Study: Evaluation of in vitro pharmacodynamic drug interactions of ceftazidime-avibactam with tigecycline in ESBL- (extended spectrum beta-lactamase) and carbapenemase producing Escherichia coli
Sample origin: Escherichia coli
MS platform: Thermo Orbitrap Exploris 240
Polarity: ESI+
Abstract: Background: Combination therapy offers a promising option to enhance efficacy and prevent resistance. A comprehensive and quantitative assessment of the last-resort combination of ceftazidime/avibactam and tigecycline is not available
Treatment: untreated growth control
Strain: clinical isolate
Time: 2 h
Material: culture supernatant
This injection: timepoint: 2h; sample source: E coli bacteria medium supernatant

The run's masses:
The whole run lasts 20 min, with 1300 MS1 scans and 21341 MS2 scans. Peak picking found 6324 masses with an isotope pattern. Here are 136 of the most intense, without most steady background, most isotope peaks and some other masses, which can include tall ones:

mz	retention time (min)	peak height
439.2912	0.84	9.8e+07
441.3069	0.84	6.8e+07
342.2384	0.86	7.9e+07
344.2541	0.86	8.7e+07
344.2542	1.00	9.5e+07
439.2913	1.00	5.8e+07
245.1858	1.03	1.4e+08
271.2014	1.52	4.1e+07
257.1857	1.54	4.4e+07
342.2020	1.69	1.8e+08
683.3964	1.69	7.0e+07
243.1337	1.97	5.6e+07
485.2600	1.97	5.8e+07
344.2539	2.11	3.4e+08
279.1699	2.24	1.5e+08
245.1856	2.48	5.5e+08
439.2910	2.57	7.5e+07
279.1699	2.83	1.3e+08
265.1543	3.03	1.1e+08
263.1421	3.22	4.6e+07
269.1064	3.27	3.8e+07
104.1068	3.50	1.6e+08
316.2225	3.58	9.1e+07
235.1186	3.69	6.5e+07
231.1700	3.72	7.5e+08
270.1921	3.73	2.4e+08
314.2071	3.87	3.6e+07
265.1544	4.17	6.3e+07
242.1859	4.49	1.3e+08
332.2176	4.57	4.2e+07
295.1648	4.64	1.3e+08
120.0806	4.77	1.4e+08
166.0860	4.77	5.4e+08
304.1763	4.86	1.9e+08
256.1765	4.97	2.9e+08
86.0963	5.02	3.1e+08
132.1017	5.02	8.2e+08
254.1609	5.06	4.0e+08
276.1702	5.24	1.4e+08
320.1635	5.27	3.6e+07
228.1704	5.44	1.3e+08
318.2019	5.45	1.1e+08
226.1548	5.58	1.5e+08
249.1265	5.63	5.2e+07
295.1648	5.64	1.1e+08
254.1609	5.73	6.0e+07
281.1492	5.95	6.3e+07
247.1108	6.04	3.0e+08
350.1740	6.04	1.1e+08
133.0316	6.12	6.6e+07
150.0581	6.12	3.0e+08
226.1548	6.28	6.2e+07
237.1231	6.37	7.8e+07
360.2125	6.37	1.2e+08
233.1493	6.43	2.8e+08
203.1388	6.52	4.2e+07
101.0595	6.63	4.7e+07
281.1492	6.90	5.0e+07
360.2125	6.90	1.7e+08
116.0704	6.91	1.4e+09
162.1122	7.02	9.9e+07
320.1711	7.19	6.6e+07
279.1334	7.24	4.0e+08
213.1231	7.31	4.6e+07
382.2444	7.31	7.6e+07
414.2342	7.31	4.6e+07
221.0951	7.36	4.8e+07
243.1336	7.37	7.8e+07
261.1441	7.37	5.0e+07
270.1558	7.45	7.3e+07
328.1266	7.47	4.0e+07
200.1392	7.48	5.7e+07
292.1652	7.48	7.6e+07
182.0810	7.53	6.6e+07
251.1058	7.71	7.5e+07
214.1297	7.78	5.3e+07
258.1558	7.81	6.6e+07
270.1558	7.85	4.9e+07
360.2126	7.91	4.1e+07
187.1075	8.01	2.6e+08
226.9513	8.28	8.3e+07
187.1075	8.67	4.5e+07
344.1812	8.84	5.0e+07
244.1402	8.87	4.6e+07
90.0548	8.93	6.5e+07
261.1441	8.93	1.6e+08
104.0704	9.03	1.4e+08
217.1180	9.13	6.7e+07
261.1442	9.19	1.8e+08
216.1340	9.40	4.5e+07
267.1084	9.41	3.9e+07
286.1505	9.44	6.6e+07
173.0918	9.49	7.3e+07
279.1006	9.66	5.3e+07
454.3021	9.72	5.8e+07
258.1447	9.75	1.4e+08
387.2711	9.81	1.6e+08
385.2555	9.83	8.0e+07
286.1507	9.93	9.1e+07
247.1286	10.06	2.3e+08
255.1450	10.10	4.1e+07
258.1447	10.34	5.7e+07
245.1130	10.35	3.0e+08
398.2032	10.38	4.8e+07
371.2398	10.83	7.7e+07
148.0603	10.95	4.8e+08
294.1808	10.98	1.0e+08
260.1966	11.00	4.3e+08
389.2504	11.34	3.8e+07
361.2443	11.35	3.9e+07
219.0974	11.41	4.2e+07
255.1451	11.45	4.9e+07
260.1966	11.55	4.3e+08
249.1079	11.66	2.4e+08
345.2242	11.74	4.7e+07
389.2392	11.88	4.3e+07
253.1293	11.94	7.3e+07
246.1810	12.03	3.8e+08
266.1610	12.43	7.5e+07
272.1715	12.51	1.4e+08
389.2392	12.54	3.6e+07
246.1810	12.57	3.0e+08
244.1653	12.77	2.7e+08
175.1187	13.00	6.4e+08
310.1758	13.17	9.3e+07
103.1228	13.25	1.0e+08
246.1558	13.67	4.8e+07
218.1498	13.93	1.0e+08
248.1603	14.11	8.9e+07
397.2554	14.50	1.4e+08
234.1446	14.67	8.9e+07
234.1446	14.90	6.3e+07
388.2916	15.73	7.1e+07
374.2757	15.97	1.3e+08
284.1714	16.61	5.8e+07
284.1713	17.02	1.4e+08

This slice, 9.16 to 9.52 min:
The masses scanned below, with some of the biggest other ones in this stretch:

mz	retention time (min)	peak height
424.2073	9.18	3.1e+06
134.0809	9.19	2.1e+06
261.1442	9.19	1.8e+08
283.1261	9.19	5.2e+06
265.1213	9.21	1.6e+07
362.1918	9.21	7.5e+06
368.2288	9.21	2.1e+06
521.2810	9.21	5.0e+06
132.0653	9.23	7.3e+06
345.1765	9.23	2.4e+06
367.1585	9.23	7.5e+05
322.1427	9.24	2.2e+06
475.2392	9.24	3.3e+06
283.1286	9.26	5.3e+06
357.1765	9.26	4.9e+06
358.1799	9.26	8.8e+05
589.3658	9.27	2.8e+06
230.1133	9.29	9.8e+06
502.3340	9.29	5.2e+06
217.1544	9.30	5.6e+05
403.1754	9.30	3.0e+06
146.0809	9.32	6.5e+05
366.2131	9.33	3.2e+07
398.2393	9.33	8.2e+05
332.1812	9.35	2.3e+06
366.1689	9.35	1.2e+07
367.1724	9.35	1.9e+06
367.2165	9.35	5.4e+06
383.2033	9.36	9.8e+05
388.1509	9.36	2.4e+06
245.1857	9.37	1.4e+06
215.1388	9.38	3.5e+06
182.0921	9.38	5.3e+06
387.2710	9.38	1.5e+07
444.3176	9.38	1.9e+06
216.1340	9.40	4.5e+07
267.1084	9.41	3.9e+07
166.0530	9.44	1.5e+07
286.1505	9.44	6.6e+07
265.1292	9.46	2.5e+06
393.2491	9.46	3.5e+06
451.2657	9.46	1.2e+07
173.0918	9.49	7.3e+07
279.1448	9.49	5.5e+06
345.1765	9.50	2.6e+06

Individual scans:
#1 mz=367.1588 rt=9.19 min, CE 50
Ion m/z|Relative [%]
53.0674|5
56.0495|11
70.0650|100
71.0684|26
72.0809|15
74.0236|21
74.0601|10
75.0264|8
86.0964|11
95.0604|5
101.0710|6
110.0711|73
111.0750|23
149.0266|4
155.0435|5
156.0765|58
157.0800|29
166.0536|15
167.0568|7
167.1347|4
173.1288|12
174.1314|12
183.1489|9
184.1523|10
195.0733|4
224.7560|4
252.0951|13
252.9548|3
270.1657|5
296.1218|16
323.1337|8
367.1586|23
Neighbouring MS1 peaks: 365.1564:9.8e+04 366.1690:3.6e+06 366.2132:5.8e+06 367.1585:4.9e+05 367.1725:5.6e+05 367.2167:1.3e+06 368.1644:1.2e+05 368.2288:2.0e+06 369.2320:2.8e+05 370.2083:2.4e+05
Likely formula C14H24N4O6 ([M+Na]+, ion C14H24N4NaO6+). Likely class: Polypeptides. This ion alone may not settle the call.

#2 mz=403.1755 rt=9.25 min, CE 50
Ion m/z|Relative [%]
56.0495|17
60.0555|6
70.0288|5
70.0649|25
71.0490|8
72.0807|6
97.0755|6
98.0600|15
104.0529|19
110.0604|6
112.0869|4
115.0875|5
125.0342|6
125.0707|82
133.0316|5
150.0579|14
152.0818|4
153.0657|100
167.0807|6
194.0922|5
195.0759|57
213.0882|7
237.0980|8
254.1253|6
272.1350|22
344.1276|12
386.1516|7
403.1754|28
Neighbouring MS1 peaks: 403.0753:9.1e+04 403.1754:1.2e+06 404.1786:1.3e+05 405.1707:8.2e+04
Small ions: 153.0657 C7H9N2O2+, 125.0707 C6H9N2O+, 98.0600 C5H8NO+, 70.0649 C4H8N+, 56.0495 C3H6N+. Candidate ion formulas, none certain: C15H27N6O5S+, score 0.64; C23H23N4O3+, score 0.30. If right, neutral C15H26N6O5S, [M+H]+.

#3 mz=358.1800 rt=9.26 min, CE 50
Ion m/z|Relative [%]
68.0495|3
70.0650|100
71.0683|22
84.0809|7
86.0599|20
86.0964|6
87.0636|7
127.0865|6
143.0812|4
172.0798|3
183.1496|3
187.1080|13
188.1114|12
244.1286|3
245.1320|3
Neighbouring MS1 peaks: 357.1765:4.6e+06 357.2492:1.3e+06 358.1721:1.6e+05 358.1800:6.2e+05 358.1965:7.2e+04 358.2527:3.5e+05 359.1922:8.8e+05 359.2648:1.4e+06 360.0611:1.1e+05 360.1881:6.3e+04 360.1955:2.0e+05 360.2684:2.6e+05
Likely formula C15H24N4O6 ([M+H]+, ion C15H25N4O6+). What was isolated is the M+1 isotope of that ion.

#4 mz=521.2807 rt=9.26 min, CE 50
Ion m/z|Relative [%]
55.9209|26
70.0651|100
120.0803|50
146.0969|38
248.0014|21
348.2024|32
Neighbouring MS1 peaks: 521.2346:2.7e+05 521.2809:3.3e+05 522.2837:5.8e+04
[2M+H]+ of C11H20N2O5; a weak lead is Leu-Glu, CC(C)CC(N)C(=O)NC(CCC(=O)O)C(=O)O or something close to it. This ion alone may not settle the call.

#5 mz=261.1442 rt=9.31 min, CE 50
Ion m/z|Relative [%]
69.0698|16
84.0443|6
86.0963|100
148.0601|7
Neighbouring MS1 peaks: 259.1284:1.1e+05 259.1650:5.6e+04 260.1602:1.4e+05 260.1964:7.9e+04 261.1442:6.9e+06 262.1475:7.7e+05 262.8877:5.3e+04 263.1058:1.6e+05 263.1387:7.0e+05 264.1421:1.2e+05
Comes out with scan 4, and the two masses fit one molecule, C11H20N2O5, as [2M+H]+ there and [M+H]+ here. Assigned ions: 148.0601 C5H10NO4+, 86.0963 C5H12N+, 69.0698 C5H9+. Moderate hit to Leu-Glu, CC(C)CC(N)C(=O)NC(CCC(=O)O)C(=O)O; C11H20N2O5 as [M+H]+. The formula is firmer than the structure. The isomer Isoleucylglutamate (CCC(C)C(N)C(=O)NC(CCC(=O)O)C(=O)O) fits about as well.

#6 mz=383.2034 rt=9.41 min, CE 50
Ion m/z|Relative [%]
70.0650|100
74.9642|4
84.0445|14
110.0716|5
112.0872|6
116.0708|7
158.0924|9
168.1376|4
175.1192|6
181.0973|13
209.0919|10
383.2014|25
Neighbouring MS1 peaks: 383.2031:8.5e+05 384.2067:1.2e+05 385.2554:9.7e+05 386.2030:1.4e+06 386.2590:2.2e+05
Peaks explained: 209.0919 C10H13N2O3+, 181.0973 C9H13N2O2+, 84.0445 C4H6NO+, 70.0650 C4H8N+. [M+H]+ of C16H26N6O5; a weak lead is PyroGlu-Pro-Arg, NC(N)=NCCCC(NC(=O)C1CCCN1C(=O)C1CCC(=O)N1)C(=O)O or something close to it.

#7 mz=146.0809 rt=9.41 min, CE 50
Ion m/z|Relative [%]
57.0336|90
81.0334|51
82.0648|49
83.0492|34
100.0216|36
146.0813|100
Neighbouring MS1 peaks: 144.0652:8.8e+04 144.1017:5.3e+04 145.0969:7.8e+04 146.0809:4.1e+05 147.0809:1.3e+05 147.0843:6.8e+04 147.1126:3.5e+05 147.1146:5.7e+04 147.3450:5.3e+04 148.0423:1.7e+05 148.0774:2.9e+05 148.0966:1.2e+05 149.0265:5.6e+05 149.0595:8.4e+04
Neutral losses: CH2O2 + H2O to 82.0648. Fragments: 83.0492 C5H7O+, 82.0648 C5H8N+, 81.0334 C5H5O+, 57.0336 C3H5O+. Likely formula C6H11NO3 ([M+H]+, ion C6H12NO3+).
Candidates for C6H11NO3 [M+H]+, with the chance of each:
CC1(O)CC1C(N)C(=O)O (in silico), p=0.10
none of these, p=0.90

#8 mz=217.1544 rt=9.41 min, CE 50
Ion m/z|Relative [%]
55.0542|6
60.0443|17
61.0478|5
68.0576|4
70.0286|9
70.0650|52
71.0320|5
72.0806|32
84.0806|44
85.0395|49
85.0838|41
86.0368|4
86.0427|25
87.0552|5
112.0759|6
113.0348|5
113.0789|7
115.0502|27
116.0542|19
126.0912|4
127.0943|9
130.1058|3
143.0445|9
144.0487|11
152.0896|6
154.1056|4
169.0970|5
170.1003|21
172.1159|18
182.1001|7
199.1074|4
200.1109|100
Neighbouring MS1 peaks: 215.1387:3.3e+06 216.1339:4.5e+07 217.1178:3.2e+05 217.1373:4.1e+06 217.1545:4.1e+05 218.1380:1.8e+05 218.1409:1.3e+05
Composition C10H21N2O3+; not identified further. This scan alone may not settle the call. The spectrum may be mixed.

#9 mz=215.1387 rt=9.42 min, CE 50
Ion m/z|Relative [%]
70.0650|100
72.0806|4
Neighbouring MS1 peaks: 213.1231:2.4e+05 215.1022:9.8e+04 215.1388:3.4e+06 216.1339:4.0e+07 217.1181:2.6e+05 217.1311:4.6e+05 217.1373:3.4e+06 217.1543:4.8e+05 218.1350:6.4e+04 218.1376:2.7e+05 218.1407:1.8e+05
Likely H-Pro-Val-OH, CC(C)C(NC(=O)C1CCCN1)C(=O)O or a close isomer (C10H18N2O3, [M+H]+).

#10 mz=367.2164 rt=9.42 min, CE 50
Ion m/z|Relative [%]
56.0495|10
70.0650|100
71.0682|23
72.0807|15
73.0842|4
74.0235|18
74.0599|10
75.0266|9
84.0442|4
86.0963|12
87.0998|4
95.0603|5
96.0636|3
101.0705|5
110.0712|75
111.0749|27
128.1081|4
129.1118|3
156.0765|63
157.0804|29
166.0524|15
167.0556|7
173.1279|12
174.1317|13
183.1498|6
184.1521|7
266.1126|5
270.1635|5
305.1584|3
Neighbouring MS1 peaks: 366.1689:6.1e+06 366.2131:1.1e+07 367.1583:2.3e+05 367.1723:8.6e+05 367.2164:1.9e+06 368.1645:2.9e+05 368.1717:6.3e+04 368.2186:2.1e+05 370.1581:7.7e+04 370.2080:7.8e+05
[M+H]+ of C17H27N5O4; a weak lead is CCC(C)C(NC(=O)C1CCCN1)C(=O)NC(Cc1cnc[nH]1)C(=O)O or something close to it. What was isolated is the M+1 isotope of that ion.

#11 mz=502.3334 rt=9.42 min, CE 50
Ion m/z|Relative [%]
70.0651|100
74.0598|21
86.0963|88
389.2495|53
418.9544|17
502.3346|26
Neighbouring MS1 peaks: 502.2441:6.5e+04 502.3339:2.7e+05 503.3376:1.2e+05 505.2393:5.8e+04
Likely formula C22H43N7O6 ([M+H]+, ion C22H44N7O6+). This scan alone may not settle the call.

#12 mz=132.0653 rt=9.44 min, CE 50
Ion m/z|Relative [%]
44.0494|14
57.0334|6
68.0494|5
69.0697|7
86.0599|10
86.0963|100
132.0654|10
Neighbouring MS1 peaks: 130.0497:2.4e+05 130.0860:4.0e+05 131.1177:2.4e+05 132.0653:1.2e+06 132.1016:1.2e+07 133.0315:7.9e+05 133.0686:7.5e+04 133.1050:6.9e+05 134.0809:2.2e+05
Assigned ions: 86.0599 C4H8NO+, 57.0334 C3H5O+, 44.0494 C2H6N+. Composition C5H10NO3+; not identified further. Much of the strong signal is not assigned to this ion. The spectrum may be mixed.

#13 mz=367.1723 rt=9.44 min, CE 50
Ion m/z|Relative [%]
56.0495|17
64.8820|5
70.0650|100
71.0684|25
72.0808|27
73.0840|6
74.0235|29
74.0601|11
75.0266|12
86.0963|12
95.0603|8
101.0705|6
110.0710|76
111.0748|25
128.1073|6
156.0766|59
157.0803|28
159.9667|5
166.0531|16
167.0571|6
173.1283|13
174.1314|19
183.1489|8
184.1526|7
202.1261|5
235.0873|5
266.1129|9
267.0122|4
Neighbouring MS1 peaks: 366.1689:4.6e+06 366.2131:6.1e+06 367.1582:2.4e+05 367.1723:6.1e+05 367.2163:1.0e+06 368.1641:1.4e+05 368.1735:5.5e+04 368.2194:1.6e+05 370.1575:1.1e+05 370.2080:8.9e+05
Likely formula C14H27N3O6S ([M+H]+, ion C14H28N3O6S+). What was isolated is the M+1 isotope of that ion. The spectrum may be mixed.

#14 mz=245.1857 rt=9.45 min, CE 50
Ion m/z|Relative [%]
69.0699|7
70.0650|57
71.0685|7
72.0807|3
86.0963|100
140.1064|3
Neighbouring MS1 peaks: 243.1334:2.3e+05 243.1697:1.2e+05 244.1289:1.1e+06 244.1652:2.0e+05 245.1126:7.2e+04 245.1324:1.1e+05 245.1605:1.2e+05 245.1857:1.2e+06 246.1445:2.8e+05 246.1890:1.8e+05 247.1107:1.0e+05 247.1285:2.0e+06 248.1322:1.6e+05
Likely formula C12H24N2O3 ([M+H]+, ion C12H25N2O3+). This scan alone may not settle the call.

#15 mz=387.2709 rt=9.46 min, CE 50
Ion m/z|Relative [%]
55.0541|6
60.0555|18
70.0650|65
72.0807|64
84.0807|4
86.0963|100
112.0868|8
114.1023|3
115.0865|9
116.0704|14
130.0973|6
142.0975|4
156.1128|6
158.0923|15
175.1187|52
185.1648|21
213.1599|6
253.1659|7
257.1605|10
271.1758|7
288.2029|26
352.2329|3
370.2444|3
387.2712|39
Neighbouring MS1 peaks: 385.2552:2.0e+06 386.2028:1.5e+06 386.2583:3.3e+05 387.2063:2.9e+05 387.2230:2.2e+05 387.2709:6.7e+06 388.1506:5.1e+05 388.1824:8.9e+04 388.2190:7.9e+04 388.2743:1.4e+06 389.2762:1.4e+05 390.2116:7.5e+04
Assigned product ions: 86.0963 C5H12N+, 72.0807 C4H10N+, 70.0650 C4H8N+. [M+H]+ of C17H34N6O4; a weak lead is VIR, CCC(C)C(NC(=O)C(N)C(C)C)C(=O)NC(CCCN=C(N)N)C(=O)O or something close to it. Likely class: Polypeptides.
Candidates for C17H34N6O4 [M+H]+, with the chance of each:
VIR, CCC(C)C(NC(=O)C(N)C(C)C)C(=O)NC(CCCN=C(N)N)C(=O)O, p=0.18
valylleucylarginine, CC(C)CC(NC(=O)C(N)C(C)C)C(=O)NC(CCCN=C(N)N)C(=O)O, p=0.10
none of these, p=0.72

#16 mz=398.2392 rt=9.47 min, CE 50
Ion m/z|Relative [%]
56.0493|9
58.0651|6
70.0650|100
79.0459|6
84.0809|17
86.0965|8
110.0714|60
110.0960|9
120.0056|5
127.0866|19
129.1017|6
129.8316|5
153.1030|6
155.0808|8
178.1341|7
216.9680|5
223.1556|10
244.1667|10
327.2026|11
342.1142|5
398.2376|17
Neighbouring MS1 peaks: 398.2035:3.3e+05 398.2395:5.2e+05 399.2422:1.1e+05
Fragments: 110.0714 C5H8N3+, 70.0650 C4H8N+. Likely formula C18H31N5O5 ([M+H]+, ion C18H32N5O5+).
Candidates for C18H31N5O5 [M+H]+, with the chance of each:
NCCCCC(NC(=O)C1CCCN1C(=O)C1CCCN1C(=O)CN)C(=O)O (in silico), p=0.13
NCCCCC(NC(=O)C1CCCN1C(=O)CNC(=O)C1CCCN1)C(=O)O (in silico), p=0.04
none of these, p=0.83

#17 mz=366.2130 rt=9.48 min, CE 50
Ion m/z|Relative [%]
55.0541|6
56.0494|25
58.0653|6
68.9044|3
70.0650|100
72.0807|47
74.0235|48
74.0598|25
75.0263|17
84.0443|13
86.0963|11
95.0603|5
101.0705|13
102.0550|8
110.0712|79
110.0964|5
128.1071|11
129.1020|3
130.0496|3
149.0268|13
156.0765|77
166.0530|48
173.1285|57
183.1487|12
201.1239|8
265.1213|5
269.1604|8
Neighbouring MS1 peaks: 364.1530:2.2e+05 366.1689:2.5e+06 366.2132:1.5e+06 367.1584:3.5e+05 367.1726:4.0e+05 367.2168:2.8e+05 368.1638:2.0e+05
Fragments: 173.1285 C8H17N2O2+, 156.0765 C6H10N3O2+, 110.0712 C5H8N3+, 74.0235 C2H4NO2+, 72.0807 C4H10N+, 70.0650 C4H8N+. [M+H]+ of C17H27N5O4; a weak lead is CCC(C)C(NC(=O)C1CCCN1)C(=O)NC(Cc1cnc[nH]1)C(=O)O or something close to it. The spectrum may be mixed.
Candidates for C17H27N5O4 [M+H]+, with the chance of each:
CCC(C)C(NC(=O)C1CCCN1)C(=O)NC(Cc1cnc[nH]1)C(=O)O, p=0.18
CC(C)CC(NC(=O)C1CCCN1)C(=O)NC(Cc1cnc[nH]1)C(=O)O, p=0.08
none of these, p=0.74

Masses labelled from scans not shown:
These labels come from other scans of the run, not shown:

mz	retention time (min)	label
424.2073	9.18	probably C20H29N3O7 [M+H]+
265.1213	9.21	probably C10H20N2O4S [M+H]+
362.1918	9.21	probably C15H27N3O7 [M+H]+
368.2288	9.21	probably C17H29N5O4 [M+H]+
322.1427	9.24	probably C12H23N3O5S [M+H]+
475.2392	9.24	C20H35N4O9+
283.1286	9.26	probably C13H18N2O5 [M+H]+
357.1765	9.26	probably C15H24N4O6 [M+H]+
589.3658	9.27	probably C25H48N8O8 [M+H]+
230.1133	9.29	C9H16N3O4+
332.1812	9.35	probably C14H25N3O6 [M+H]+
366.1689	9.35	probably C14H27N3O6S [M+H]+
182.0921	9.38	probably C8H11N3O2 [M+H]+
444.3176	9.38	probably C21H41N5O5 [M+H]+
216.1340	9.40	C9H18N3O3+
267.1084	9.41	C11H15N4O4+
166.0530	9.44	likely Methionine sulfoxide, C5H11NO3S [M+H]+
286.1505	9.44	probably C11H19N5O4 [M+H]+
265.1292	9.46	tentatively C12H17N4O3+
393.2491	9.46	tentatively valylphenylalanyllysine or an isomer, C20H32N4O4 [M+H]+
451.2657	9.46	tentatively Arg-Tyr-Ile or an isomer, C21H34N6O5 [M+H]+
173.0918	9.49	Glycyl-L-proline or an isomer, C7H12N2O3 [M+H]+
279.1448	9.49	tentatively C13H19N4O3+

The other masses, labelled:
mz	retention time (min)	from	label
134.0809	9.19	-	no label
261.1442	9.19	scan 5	tentatively Leu-Glu or an isomer, C11H20N2O5 [M+H]+
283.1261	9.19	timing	probably [M+Na]+ of the molecule that gives 261.1442 (tentatively Leu-Glu or an isomer)
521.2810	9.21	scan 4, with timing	probably [2M+H]+ of the molecule that gives 261.1442 (tentatively Leu-Glu or an isomer)
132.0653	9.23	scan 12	probably C5H10NO3+ (the spectrum may be mixed)
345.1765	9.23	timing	probably [M+H]+ of the molecule that gives 367.1585 (C14H24N4O6)
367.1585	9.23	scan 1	probably C14H24N4O6 [M+Na]+
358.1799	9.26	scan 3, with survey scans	probably an isotope peak of 357.1765
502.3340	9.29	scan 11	probably C22H43N7O6 [M+H]+
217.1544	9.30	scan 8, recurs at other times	probably C10H21N2O3+ (the spectrum may be mixed) (perhaps background, or a peak's tail)
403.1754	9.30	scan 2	no label
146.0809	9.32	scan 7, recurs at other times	probably C6H11NO3 [M+H]+ (perhaps background, or a peak's tail)
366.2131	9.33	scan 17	tentatively CCC(C)C(NC(=O)C1CCCN1)C(=O)NC(Cc1cnc[nH]1)C(=O)O or an isomer, C17H27N5O4 [M+H]+ (the spectrum may be mixed)
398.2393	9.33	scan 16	probably C18H31N5O5 [M+H]+
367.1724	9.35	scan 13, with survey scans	probably an isotope peak of 366.1689
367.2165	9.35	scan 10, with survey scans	probably an isotope peak of 366.2131
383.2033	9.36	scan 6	tentatively PyroGlu-Pro-Arg or an isomer, C16H26N6O5 [M+H]+
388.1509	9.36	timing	probably [M+Na]+ of the molecule that gives 366.1689 (C14H27N3O6S)
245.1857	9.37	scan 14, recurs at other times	probably C12H24N2O3 [M+H]+ (perhaps background, or a peak's tail)
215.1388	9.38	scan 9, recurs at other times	likely H-Pro-Val-OH or an isomer, C10H18N2O3 [M+H]+ (perhaps background, or a peak's tail)
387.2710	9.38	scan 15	tentatively VIR or an isomer, C17H34N6O4 [M+H]+
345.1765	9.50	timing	probably [2M+H]+ of the molecule that gives 173.0918 (Glycyl-L-proline or an isomer)

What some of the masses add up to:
- At 9.19 min, 3 masses probably come from one molecule, tentatively Leu-Glu or an isomer (C11H20N2O5): 261.1442 [M+H]+, 283.1261 [M+Na]+ and 521.2810 [2M+H]+.
- At 9.23 min, 2 masses probably come from one molecule, C14H24N4O6: 367.1585 [M+Na]+ and 345.1765 [M+H]+.
- At 9.35 min, 2 masses probably come from one molecule, C14H27N3O6S: 366.1689 [M+H]+ and 388.1509 [M+Na]+.
- At 9.49 min, 2 masses probably come from one molecule, Glycyl-L-proline or an isomer (C7H12N2O3): 173.0918 [M+H]+ and 345.1765 [2M+H]+.